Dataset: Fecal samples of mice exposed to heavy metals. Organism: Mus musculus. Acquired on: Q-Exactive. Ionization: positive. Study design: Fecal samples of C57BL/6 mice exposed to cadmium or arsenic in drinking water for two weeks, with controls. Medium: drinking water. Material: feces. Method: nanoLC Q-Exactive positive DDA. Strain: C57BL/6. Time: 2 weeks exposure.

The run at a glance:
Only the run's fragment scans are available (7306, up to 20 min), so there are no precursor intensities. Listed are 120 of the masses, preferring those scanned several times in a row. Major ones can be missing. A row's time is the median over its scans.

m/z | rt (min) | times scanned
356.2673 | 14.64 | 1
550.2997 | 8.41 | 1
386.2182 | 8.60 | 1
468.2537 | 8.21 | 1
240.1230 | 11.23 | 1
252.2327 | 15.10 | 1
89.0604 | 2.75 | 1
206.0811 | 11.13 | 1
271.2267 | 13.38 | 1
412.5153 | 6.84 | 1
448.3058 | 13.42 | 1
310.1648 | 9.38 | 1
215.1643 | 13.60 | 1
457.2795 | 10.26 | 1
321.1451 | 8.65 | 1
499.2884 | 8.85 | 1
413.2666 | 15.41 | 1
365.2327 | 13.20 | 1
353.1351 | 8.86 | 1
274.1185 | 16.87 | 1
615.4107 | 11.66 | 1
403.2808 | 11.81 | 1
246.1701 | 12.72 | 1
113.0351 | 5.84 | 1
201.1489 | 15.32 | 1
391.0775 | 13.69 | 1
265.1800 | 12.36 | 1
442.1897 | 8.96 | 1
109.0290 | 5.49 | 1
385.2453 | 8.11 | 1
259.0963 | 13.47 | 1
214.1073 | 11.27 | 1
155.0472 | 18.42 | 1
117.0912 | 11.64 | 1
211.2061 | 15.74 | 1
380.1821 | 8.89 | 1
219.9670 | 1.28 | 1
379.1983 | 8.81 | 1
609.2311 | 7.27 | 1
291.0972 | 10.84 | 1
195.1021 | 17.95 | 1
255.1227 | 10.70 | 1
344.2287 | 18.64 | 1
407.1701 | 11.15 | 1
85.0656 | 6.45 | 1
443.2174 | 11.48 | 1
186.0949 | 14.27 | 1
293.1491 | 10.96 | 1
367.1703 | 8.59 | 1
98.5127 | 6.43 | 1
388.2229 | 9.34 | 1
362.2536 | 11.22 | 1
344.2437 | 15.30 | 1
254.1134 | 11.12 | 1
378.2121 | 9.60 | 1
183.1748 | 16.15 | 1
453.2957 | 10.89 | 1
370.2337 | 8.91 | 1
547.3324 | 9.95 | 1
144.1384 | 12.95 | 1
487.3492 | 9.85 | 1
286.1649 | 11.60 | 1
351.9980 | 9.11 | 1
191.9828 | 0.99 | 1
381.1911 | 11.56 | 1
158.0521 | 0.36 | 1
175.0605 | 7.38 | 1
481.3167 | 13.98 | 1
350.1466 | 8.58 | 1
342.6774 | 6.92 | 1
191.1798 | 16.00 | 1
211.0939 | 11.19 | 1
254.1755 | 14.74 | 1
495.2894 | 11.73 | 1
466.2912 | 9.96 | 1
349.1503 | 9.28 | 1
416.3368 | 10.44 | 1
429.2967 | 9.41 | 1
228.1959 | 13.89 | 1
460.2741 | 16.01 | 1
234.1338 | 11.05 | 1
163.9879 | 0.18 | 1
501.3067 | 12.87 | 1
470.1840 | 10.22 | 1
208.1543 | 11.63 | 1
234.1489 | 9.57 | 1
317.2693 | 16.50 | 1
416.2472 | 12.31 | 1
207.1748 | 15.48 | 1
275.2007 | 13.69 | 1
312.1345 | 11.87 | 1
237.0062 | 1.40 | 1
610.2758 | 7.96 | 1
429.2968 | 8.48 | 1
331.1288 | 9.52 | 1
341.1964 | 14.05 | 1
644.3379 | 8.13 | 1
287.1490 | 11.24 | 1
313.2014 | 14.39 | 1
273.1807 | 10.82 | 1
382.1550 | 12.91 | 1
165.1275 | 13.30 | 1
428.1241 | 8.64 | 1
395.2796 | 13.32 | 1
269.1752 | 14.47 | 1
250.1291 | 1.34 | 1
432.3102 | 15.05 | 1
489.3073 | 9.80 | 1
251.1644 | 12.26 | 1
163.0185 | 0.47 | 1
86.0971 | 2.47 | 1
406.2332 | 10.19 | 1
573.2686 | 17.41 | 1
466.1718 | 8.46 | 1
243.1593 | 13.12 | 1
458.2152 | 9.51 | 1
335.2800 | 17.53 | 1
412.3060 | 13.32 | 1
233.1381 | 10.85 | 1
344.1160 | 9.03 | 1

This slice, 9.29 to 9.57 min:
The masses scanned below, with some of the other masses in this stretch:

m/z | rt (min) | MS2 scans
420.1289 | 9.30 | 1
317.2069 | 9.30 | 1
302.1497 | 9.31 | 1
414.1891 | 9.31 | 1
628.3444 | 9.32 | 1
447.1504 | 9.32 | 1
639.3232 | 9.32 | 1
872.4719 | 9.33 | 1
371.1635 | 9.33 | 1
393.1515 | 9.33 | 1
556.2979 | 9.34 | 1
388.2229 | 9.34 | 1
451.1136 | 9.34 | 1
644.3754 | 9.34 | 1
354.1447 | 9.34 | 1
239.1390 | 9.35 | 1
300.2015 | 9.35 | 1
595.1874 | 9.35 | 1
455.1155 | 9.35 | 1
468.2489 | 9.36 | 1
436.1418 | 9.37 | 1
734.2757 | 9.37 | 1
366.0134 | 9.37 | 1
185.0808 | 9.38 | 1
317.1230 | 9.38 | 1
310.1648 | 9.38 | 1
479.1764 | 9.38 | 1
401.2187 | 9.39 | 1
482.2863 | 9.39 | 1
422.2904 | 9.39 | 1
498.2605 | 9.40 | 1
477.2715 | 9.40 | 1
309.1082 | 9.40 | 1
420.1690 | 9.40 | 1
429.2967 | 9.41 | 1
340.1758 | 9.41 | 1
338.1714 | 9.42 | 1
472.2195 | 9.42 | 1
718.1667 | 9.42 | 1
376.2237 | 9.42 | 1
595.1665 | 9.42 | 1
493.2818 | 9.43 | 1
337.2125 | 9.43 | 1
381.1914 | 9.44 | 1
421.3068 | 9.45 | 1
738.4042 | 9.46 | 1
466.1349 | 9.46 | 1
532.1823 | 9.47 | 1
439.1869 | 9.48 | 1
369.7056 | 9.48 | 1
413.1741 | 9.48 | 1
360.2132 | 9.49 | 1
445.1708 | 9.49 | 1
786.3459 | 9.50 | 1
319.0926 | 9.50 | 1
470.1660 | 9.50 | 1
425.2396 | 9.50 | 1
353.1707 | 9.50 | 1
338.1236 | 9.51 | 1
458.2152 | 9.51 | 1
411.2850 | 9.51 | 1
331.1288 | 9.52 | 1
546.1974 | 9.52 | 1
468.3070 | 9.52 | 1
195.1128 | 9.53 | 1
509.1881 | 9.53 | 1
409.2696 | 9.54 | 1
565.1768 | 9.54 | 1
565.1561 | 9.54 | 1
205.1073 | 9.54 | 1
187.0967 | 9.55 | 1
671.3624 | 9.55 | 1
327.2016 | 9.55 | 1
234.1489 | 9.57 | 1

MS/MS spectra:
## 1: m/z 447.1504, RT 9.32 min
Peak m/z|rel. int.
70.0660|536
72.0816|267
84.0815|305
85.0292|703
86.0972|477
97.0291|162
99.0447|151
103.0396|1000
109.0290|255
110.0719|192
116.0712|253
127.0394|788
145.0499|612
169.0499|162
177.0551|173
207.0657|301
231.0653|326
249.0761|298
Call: Fragments with one fitting formula: 116.0712 C5H10NO2+, 103.0396 C4H7O3+, 99.0447 C5H7O2+, 97.0291 C5H5O2+, 86.0972 C5H12N+, 85.0292 C4H5O2+, 84.0815 C5H10N+, 72.0816 C4H10N+, 70.0660 C4H8N+. Commonly read as 86.0972 (leucine or isoleucine immonium), 84.0815 (lysine or pipecolate immonium), 70.0660 (proline immonium), though other structures fit.

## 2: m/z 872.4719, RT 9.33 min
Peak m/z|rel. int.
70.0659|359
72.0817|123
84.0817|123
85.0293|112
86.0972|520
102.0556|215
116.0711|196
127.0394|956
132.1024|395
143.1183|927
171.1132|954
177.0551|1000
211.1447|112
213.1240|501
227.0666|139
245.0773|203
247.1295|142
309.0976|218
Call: Fragments with one fitting formula: 116.0711 C5H10NO2+, 102.0556 C4H8NO2+, 86.0972 C5H12N+, 85.0293 C4H5O2+, 84.0817 C5H10N+, 72.0817 C4H10N+, 70.0659 C4H8N+. Commonly read as 86.0972 (leucine or isoleucine immonium), 70.0659 (proline immonium), though other structures fit.

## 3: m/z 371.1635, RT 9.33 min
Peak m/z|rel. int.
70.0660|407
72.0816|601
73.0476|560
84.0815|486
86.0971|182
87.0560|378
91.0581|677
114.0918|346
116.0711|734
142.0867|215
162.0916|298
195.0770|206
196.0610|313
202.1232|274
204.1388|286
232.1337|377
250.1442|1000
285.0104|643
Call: Candidate ion formulas, none certain: C17H27N2O5S+ 0.11. Fragments with one fitting formula: 116.0711 C5H10NO2+, 87.0560 C3H7N2O+, 86.0971 C5H12N+, 84.0815 C5H10N+, 72.0816 C4H10N+, 70.0660 C4H8N+. Commonly read as 86.0971 (leucine or isoleucine immonium), 84.0815 (lysine or pipecolate immonium), 70.0660 (proline immonium), though other structures fit.

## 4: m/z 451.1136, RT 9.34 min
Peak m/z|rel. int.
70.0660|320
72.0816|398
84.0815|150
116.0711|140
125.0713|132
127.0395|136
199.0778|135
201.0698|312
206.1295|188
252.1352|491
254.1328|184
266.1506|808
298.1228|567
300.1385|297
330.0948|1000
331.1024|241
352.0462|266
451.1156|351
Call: Fragments with one fitting formula: 116.0711 C5H10NO2+, 84.0815 C5H10N+, 72.0816 C4H10N+, 70.0660 C4H8N+. Commonly read as 70.0660 (proline immonium), though other structures fit.

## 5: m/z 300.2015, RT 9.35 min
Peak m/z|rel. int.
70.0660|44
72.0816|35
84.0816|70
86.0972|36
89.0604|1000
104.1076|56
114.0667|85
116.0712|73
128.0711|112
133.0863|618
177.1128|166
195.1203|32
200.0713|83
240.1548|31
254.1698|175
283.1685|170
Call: Likely Hexaethylene glycol, OCCOCCOCCOCCOCCOCCO (C12H26O7, [M+NH4]+). (p = 0.85).
Structure candidates for C12H26O7 [M+NH4]+, most likely first: 85% Hexaethylene glycol, OCCOCCOCCOCCOCCOCCO; 15% something else
Fragment ions: 89.0604 C4H9O2+; 133.0863 C6H13O3+

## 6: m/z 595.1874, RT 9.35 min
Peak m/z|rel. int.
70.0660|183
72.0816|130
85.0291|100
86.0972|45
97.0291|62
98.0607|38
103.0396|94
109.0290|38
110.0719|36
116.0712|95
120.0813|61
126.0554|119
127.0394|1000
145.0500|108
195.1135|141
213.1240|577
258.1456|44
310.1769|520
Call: Fragments with one fitting formula: 120.0813 C8H10N+, 116.0712 C5H10NO2+, 103.0396 C4H7O3+, 97.0291 C5H5O2+, 85.0291 C4H5O2+, 72.0816 C4H10N+, 70.0660 C4H8N+. Commonly read as 70.0660 (proline immonium), though other structures fit.

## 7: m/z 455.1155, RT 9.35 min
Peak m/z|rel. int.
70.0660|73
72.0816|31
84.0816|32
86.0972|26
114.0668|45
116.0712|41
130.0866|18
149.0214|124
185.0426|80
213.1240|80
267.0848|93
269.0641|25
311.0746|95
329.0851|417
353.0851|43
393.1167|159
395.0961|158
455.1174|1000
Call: Losses from the precursor: C2H4O2 to 395.0961. Fragments with one fitting formula: 116.0712 C5H10NO2+, 86.0972 C5H12N+, 84.0816 C5H10N+, 72.0816 C4H10N+, 70.0660 C4H8N+. Commonly read as 70.0660 (proline immonium), though other structures fit.

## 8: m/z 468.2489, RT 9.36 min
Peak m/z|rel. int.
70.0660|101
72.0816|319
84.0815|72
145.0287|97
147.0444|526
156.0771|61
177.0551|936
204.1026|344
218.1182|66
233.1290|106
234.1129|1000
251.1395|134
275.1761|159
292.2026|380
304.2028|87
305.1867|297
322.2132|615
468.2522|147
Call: Tentatively COc1cc(C=CC(=O)NCCCCNCCCNC(=O)C=Cc2ccc(O)cc2)ccc1O or a related isomer (C26H33N3O5, [M+H]+). (p = 0.52).
Structure candidates for C26H33N3O5 [M+H]+, most likely first: 4% COc1cc(C=CC(=O)NCCCCNCCCNC(=O)C=Cc2ccc(O)cc2)ccc1O; 4% COc1cc(C=CC(=O)NCCCN(CCCCN)C(=O)C=Cc2ccc(O)cc2)ccc1O; 3% COc1cc(C=CC(=O)NCCCNCCCCNC(=O)C=Cc2ccc(O)cc2)ccc1O; 3% COc1cc(C=CC(=O)N(CCCCN)CCCNC(=O)C=Cc2ccc(O)cc2)ccc1O; 86% something else
Fragment ions: 70.0660 C4H8N+; 72.0816 C4H10N+; 84.0815 C5H10N+; 145.0287 C9H5O2+; 147.0444 C9H7O2+; 156.0771 C6H10N3O2+; 177.0551 C10H9O3+; 204.1026 C12H14NO2+; 218.1182 C13H16NO2+; 233.1290 C13H17N2O2+; 234.1129 C13H16NO3+; 251.1395 C13H19N2O3+; 275.1761 C16H23N2O2+; 292.2026 C16H26N3O2+; 304.2028 C17H26N3O2+; 305.1867 C17H25N2O3+; 322.2132 C17H28N3O3+; 468.2522 precursor

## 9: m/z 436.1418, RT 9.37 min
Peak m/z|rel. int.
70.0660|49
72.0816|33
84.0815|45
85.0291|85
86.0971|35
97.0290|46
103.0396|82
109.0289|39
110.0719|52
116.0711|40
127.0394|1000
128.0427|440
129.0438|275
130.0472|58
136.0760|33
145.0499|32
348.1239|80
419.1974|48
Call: Fragments with one fitting formula: 103.0396 C4H7O3+, 85.0291 C4H5O2+.

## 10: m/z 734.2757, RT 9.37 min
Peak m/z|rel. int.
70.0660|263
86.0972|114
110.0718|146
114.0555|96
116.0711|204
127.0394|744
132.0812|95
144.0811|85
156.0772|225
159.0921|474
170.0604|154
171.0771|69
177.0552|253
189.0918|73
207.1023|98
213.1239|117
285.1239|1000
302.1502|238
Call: Fragments with one fitting formula: 171.0771 C7H11N2O3+, 159.0921 C10H11N2+, 156.0772 C6H10N3O2+, 144.0811 C10H10N+, 132.0812 C9H10N+, 116.0711 C5H10NO2+, 114.0555 C5H8NO2+, 86.0972 C5H12N+, 70.0660 C4H8N+. Commonly read as 159.0921 (tryptophan immonium), 70.0660 (proline immonium), though other structures fit.

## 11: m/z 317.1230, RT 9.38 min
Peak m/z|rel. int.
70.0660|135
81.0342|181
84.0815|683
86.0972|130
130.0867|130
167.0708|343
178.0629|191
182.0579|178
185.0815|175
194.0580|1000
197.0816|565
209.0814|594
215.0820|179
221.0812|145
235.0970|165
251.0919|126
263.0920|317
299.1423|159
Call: Losses from the precursor: 3 H2O to 263.0920, C5H8O4 to 185.0815. Fragments with one fitting formula: 86.0972 C5H12N+, 84.0815 C5H10N+, 81.0342 C5H5O+, 70.0660 C4H8N+. Commonly read as 84.0815 (lysine or pipecolate immonium), though other structures fit.

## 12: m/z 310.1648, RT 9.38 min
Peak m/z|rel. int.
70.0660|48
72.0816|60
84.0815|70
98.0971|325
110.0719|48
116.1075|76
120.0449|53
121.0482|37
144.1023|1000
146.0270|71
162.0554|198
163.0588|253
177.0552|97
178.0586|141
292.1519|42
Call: Tentative composition C16H24NO5+. (p = 0.81).
Fragment ions: 70.0660 C4H8N+; 72.0816 C4H10N+; 84.0815 C5H10N+; 98.0971 C6H12N+; 116.1075 C6H14NO+; 120.0449 C7H6NO+; 144.1023 C7H14NO2+; 162.0554 C9H8NO2+; 177.0552 C10H9O3+

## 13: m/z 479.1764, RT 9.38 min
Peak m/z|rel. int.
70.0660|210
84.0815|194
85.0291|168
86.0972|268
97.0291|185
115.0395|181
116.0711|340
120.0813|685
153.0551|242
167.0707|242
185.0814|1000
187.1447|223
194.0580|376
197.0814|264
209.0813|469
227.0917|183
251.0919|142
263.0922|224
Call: Fragments with one fitting formula: 120.0813 C8H10N+, 116.0711 C5H10NO2+, 115.0395 C5H7O3+, 97.0291 C5H5O2+, 86.0972 C5H12N+, 85.0291 C4H5O2+, 84.0815 C5H10N+, 70.0660 C4H8N+. Commonly read as 120.0813 (phenylalanine immonium), 86.0972 (leucine or isoleucine immonium), 84.0815 (lysine or pipecolate immonium), though other structures fit.

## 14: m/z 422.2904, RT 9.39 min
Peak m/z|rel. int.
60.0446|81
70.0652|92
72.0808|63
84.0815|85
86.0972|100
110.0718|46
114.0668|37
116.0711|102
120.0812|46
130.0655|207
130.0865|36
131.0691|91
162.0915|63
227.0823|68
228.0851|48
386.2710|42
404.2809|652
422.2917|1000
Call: C24H40NO5+; most likely C24H39NO5 as [M+H]+. No structure assigned. (p = 0.72).
Fragment ions: 60.0446 C2H6NO+; 70.0652 C4H8N+; 72.0808 C4H10N+; 84.0815 C5H10N+; 86.0972 C5H12N+; 116.0711 C5H10NO2+; 120.0812 C8H10N+; 130.0655 C9H8N+; 130.0865 C6H12NO2+; 162.0915 C10H12NO+; 386.2710 C24H36NO3+ loss of 2 H2O; 404.2809 C24H38NO4+ loss of H2O; 422.2917 precursor

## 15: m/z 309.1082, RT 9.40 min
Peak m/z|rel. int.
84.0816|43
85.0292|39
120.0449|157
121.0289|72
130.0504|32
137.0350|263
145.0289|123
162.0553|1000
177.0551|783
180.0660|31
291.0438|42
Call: [M+H]+ of C14H16N2O6; best candidate, uncertain: 2-[(4-acetamidobenzoyl)amino]pentanedioic acid, CC(=O)Nc1ccc(C(=O)NC(CCC(=O)O)C(=O)O)cc1. A better scan would help confirm this. (p = 0.60).
Structure candidates for C14H16N2O6 [M+H]+, most likely first: 60% 2-[(4-acetamidobenzoyl)amino]pentanedioic acid, CC(=O)Nc1ccc(C(=O)NC(CCC(=O)O)C(=O)O)cc1; 40% something else
Fragment ions: 84.0816 C5H10N+; 120.0449 C7H6NO+; 121.0289 C7H5O2+; 137.0350 C6H5N2O2+; 145.0289 C9H5O2+; 162.0553 C9H8NO2+; 177.0551 C10H9O3+

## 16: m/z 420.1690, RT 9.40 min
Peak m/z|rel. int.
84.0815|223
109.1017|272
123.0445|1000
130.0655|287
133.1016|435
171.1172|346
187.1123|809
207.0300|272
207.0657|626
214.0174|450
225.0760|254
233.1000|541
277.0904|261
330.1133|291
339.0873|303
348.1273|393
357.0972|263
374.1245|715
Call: Fragments with one fitting formula: 171.1172 C13H15+, 133.1016 C10H13+, 130.0655 C9H8N+, 109.1017 C8H13+, 84.0815 C5H10N+. Commonly read as 130.0655 (indole methylene), 84.0815 (lysine or pipecolate immonium), though other structures fit.

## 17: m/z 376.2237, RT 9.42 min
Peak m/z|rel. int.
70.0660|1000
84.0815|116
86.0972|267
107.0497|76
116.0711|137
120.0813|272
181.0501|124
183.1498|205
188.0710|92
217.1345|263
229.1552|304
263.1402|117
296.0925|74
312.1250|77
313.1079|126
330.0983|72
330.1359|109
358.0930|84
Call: C20H30N3O4+; most likely C20H29N3O4 as [M+H]+. No structure assigned. (p = 0.81).
Structure candidates for C20H29N3O4 [M+H]+, most likely first: 21% Phe-Pro-Ile, CCC(C)C(NC(=O)C1CCCN1C(=O)C(N)Cc1ccccc1)C(=O)O; 6% Leu-Pro-Phe, CC(C)CC(N)C(=O)N1CCCC1C(=O)NC(Cc1ccccc1)C(=O)O; 5% Ile-Pro-Phe, CCC(C)C(N)C(=O)N1CCCC1C(=O)NC(Cc1ccccc1)C(=O)O; 68% something else
Fragment ions: 70.0660 C4H8N+; 84.0815 C5H10N+; 86.0972 C5H12N+; 107.0497 C7H7O+; 116.0711 C5H10NO2+; 120.0813 C8H10N+; 181.0501 C9H9O4+; 183.1498 C10H19N2O+; 188.0710 C11H10NO2+; 217.1345 C13H17N2O+; 229.1552 C11H21N2O3+; 263.1402 C14H19N2O3+

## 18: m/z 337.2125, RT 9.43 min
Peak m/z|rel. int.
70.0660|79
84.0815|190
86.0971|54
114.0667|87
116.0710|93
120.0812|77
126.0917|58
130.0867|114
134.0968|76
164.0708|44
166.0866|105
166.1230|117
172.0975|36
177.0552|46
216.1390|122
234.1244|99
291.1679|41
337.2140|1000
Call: Tentative composition C18H29N2O4+. The call may need more than this one scan. (p = 0.52).
Fragment ions: 70.0660 C4H8N+; 84.0815 C5H10N+; 86.0971 C5H12N+; 116.0710 C5H10NO2+; 120.0812 C8H10N+; 126.0917 C7H12NO+; 130.0867 C6H12NO2+; 134.0968 C9H12N+; 164.0708 C9H10NO2+; 166.0866 C9H12NO2+; 166.1230 C10H16NO+; 172.0975 C8H14NO3+; 177.0552 C10H9O3+; 216.1390 C14H18NO+; 337.2140 precursor

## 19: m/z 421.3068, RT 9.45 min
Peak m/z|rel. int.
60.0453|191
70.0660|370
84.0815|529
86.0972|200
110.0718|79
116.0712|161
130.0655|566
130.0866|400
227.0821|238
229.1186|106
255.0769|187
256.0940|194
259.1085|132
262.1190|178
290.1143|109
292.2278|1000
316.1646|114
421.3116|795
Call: Candidate ion formulas, none certain: C24H41N2O4+ 0.63. Top candidate: [M+H]+ of C24H40N2O4. If C24H41N2O4+: fragment formulas: 292.2278 C18H30NO2+, 229.1186 C10H17N2O4+, 130.0866 C6H12NO2+, 130.0655 C9H8N+, 116.0712 C5H10NO2+, 86.0972 C5H12N+, 84.0815 C5H10N+, 70.0660 C4H8N+, 60.0453 C2H6NO+.

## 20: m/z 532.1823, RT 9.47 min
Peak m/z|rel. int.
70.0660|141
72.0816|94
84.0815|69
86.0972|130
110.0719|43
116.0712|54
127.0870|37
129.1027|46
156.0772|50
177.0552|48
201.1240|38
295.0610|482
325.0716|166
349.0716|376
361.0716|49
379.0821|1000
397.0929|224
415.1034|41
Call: Tentative composition C27H26N5O7+. (p = 0.57).
Fragment ions: 70.0660 C4H8N+; 72.0816 C4H10N+; 84.0815 C5H10N+; 86.0972 C5H12N+; 110.0719 C5H8N3+; 116.0712 C5H10NO2+; 129.1027 C6H13N2O+; 156.0772 C6H10N3O2+; 177.0552 C10H9O3+; 349.0716 C20H13O6+; 361.0716 C21H13O6+; 379.0821 C21H15O7+; 415.1034 C22H15N4O5+

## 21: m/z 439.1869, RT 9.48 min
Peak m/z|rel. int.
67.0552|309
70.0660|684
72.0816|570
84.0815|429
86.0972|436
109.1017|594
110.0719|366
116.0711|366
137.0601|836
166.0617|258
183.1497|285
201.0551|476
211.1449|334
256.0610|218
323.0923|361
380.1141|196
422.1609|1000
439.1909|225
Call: Candidate ion formulas, none certain: C16H31N4O8S+ 0.53. If C16H31N4O8S+: assigned product ions: 422.1609 C16H28N3O8S+, 380.1141 C13H22N3O8S+, 323.0923 C11H19N2O7S+, 256.0610 C6H14N3O6S+, 211.1449 C11H19N2O2+, 183.1497 C10H19N2O+, 166.0617 C7H8N3O2+, 137.0601 C8H9O2+, 116.0711 C5H10NO2+, 110.0719 C5H8N3+, 109.1017 C8H13+, 86.0972 C5H12N+, 84.0815 C5H10N+, 72.0816 C4H10N+, 70.0660 C4H8N+, 67.0552 C5H7+. Losses from the precursor: NH3 to 422.1609, C3H9N to 380.1141.

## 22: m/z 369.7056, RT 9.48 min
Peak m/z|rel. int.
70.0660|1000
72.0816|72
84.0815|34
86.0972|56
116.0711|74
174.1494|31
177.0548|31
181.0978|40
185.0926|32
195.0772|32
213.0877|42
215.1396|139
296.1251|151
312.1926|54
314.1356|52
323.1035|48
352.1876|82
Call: Fragments with one fitting formula: 116.0711 C5H10NO2+, 86.0972 C5H12N+, 72.0816 C4H10N+, 70.0660 C4H8N+. Commonly read as 70.0660 (proline immonium), though other structures fit.

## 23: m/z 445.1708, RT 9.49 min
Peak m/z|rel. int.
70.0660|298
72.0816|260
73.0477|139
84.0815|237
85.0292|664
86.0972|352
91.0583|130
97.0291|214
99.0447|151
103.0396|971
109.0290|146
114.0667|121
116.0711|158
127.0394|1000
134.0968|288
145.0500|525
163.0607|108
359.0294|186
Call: Fragments with one fitting formula: 134.0968 C9H12N+, 116.0711 C5H10NO2+, 109.0290 C6H5O2+, 103.0396 C4H7O3+, 99.0447 C5H7O2+, 97.0291 C5H5O2+, 86.0972 C5H12N+, 85.0292 C4H5O2+, 84.0815 C5H10N+, 72.0816 C4H10N+, 70.0660 C4H8N+. Commonly read as 86.0972 (leucine or isoleucine immonium), 84.0815 (lysine or pipecolate immonium), 70.0660 (proline immonium), though other structures fit.

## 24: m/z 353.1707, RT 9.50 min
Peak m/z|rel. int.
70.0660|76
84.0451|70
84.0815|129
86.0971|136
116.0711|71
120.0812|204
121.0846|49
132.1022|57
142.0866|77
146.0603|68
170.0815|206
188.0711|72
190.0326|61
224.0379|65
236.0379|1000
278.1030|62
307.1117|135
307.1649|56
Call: C17H25N2O6+; most likely C17H24N2O6 as [M+H]+. No structure assigned. Much of the strong signal is not assigned to this ion.

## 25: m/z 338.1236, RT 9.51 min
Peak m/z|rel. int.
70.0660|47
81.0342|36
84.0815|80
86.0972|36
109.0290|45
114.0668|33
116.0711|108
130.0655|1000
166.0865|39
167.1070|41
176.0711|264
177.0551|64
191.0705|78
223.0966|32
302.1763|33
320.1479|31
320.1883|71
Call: C16H20NO7+; most likely C16H19NO7 as [M+H]+. No structure assigned. (p = 0.90).
Structure candidates for C16H19NO7 [M+H]+, most likely first: 25% 1-DL-(Indole-3-acetyl)-myo-inositol, O=C(Cc1c[nH]c2ccccc12)OC1C(O)C(O)C(O)C(O)C1O; 15% Iaa-glucose, O=C(Cc1c[nH]c2ccccc12)OC1OC(CO)C(O)C(O)C1O; 60% something else
Fragment ions: 70.0660 C4H8N+; 84.0815 C5H10N+; 109.0290 C6H5O2+; 116.0711 C5H10NO2+; 130.0655 C9H8N+; 167.1070 C10H15O2+; 176.0711 C10H10NO2+; 177.0551 C10H9O3+; 191.0705 C11H11O3+

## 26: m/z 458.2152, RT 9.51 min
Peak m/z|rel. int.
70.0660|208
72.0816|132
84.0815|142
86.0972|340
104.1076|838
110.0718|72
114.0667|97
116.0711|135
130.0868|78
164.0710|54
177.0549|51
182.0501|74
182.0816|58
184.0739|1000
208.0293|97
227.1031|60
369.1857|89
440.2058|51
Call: Tentatively the lipid LPC 10:1;O3 (C18H36NO10P, [M+H]+). (p = 0.77).
Fragment ions: 70.0660 C4H8N+; 72.0816 C4H10N+; 84.0815 C5H10N+; 86.0972 C5H12N+; 104.1076 C5H14NO+; 116.0711 C5H10NO2+; 130.0868 C6H12NO2+; 164.0710 C9H10NO2+; 177.0549 C10H9O3+; 182.0816 C9H12NO3+; 184.0739 C5H15NO4P+; 440.2058 C18H35NO9P+ loss of H2O

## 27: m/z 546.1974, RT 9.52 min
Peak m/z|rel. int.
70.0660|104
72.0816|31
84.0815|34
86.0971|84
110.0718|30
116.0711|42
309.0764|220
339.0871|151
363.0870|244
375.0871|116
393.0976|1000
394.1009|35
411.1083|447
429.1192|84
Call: Fragments with one fitting formula: 86.0971 C5H12N+, 70.0660 C4H8N+.

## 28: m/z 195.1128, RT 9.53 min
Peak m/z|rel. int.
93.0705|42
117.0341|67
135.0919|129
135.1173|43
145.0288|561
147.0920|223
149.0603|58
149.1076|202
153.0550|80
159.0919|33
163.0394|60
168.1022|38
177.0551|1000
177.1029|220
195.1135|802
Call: The ion is C10H15N2O2+.

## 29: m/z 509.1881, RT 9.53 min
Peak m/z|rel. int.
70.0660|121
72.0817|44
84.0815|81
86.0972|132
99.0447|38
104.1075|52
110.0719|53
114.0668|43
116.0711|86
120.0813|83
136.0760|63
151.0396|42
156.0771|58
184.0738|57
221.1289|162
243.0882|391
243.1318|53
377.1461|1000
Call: Likely Lampteroflavin, Cc1cc2nc3c(=O)[nH]c(=O)nc-3n(CC(O)C(O)C(O)COC3OC(CO)C(O)C3O)c2cc1C or a close isomer (C22H28N4O10, [M+H]+). (p = 0.71).
Fragment ions: 70.0660 C4H8N+; 72.0817 C4H10N+; 84.0815 C5H10N+; 86.0972 C5H12N+; 104.1075 C5H14NO+; 110.0719 C5H8N3+; 114.0668 C4H8N3O+; 116.0711 C5H10NO2+; 120.0813 C8H10N+; 136.0760 C8H10NO+; 151.0396 C8H7O3+; 156.0771 C6H10N3O2+; 221.1289 C12H17N2O2+; 243.1318 C6H19N4O6+

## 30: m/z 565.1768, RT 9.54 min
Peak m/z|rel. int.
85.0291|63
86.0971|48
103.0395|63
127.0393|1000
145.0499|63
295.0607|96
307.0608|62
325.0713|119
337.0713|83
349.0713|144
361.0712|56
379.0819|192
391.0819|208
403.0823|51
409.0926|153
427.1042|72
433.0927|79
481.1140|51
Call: Fragments with one fitting formula: 103.0395 C4H7O3+, 85.0291 C4H5O2+.

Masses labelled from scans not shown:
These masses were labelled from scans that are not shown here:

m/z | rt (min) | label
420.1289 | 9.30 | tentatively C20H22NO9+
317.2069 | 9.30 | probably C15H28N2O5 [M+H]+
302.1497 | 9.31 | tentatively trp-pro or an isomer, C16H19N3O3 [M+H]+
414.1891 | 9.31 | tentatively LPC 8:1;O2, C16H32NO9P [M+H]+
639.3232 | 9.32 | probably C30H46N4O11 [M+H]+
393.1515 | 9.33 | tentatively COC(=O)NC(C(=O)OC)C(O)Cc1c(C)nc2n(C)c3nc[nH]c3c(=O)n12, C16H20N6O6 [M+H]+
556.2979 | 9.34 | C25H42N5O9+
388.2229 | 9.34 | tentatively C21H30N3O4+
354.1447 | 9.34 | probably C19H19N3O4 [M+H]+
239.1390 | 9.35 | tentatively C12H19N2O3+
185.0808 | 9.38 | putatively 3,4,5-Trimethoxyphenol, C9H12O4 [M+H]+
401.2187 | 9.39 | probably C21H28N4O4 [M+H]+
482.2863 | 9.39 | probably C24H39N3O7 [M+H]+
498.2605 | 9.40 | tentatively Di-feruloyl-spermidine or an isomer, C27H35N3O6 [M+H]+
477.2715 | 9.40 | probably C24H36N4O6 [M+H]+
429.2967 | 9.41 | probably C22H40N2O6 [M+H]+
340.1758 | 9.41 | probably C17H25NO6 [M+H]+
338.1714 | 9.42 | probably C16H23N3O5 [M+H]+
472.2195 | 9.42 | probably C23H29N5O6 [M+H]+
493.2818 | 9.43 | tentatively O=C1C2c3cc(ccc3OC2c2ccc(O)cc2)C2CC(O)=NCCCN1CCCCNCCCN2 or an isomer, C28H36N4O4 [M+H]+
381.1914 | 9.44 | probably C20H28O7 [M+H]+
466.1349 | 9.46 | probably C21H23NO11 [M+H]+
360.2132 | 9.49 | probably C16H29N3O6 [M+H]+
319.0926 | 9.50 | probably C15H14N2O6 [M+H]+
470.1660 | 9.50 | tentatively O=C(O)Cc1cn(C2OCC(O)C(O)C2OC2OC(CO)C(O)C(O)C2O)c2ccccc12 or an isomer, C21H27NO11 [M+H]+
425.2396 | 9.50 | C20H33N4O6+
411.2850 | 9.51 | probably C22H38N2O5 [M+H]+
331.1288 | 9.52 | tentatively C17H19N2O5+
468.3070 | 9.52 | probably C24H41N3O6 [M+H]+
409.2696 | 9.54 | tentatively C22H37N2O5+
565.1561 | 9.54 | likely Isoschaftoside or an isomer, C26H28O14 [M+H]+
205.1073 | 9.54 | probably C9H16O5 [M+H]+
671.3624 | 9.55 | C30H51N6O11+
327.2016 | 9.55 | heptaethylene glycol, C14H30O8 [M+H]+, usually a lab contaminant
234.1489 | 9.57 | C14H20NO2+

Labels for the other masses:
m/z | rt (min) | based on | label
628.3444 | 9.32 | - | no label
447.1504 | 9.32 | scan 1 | no label
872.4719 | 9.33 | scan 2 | no label
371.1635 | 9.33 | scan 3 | no label
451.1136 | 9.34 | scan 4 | no label
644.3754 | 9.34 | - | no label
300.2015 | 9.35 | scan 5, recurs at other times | likely Hexaethylene glycol, C12H26O7 [M+NH4]+, usually a lab contaminant (perhaps background, or a peak's tail)
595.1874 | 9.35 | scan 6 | no label
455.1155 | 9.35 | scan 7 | no label
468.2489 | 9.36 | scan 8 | tentatively COc1cc(C=CC(=O)NCCCCNCCCNC(=O)C=Cc2ccc(O)cc2)ccc1O or an isomer, C26H33N3O5 [M+H]+
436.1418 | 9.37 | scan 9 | no label
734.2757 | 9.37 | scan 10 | no label
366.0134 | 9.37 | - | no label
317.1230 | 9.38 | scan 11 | no label
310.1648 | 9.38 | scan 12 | tentatively C16H24NO5+
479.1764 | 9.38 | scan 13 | no label
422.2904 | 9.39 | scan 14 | probably C24H39NO5 [M+H]+
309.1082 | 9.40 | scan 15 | tentatively 2-[(4-acetamidobenzoyl)amino]pentanedioic acid, C14H16N2O6 [M+H]+
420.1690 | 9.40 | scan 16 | no label
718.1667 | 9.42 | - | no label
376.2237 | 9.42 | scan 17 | probably C20H29N3O4 [M+H]+
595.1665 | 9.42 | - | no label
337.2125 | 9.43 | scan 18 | tentatively C18H29N2O4+
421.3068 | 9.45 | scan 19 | no label
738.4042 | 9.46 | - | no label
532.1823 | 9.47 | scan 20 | tentatively C27H26N5O7+
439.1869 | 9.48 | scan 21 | no label
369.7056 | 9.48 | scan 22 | no label
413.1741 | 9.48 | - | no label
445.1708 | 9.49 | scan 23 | no label
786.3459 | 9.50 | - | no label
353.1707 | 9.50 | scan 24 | probably C17H24N2O6 [M+H]+ (the spectrum may be mixed)
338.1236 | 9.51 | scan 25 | probably C16H19NO7 [M+H]+
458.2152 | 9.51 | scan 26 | tentatively LPC 10:1;O3, C18H36NO10P [M+H]+
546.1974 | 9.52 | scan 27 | no label
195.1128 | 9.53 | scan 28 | probably C10H15N2O2+
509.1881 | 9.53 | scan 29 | likely Lampteroflavin or an isomer, C22H28N4O10 [M+H]+
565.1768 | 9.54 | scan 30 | no label
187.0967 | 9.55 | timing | probably [M+H-H2O]+ of the molecule that gives 205.1073 (C9H16O5)

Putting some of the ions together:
- At 9.54 min, 2 masses probably come from one molecule, C9H16O5: 205.1073 [M+H]+ and 187.0967 [M+H-H2O]+.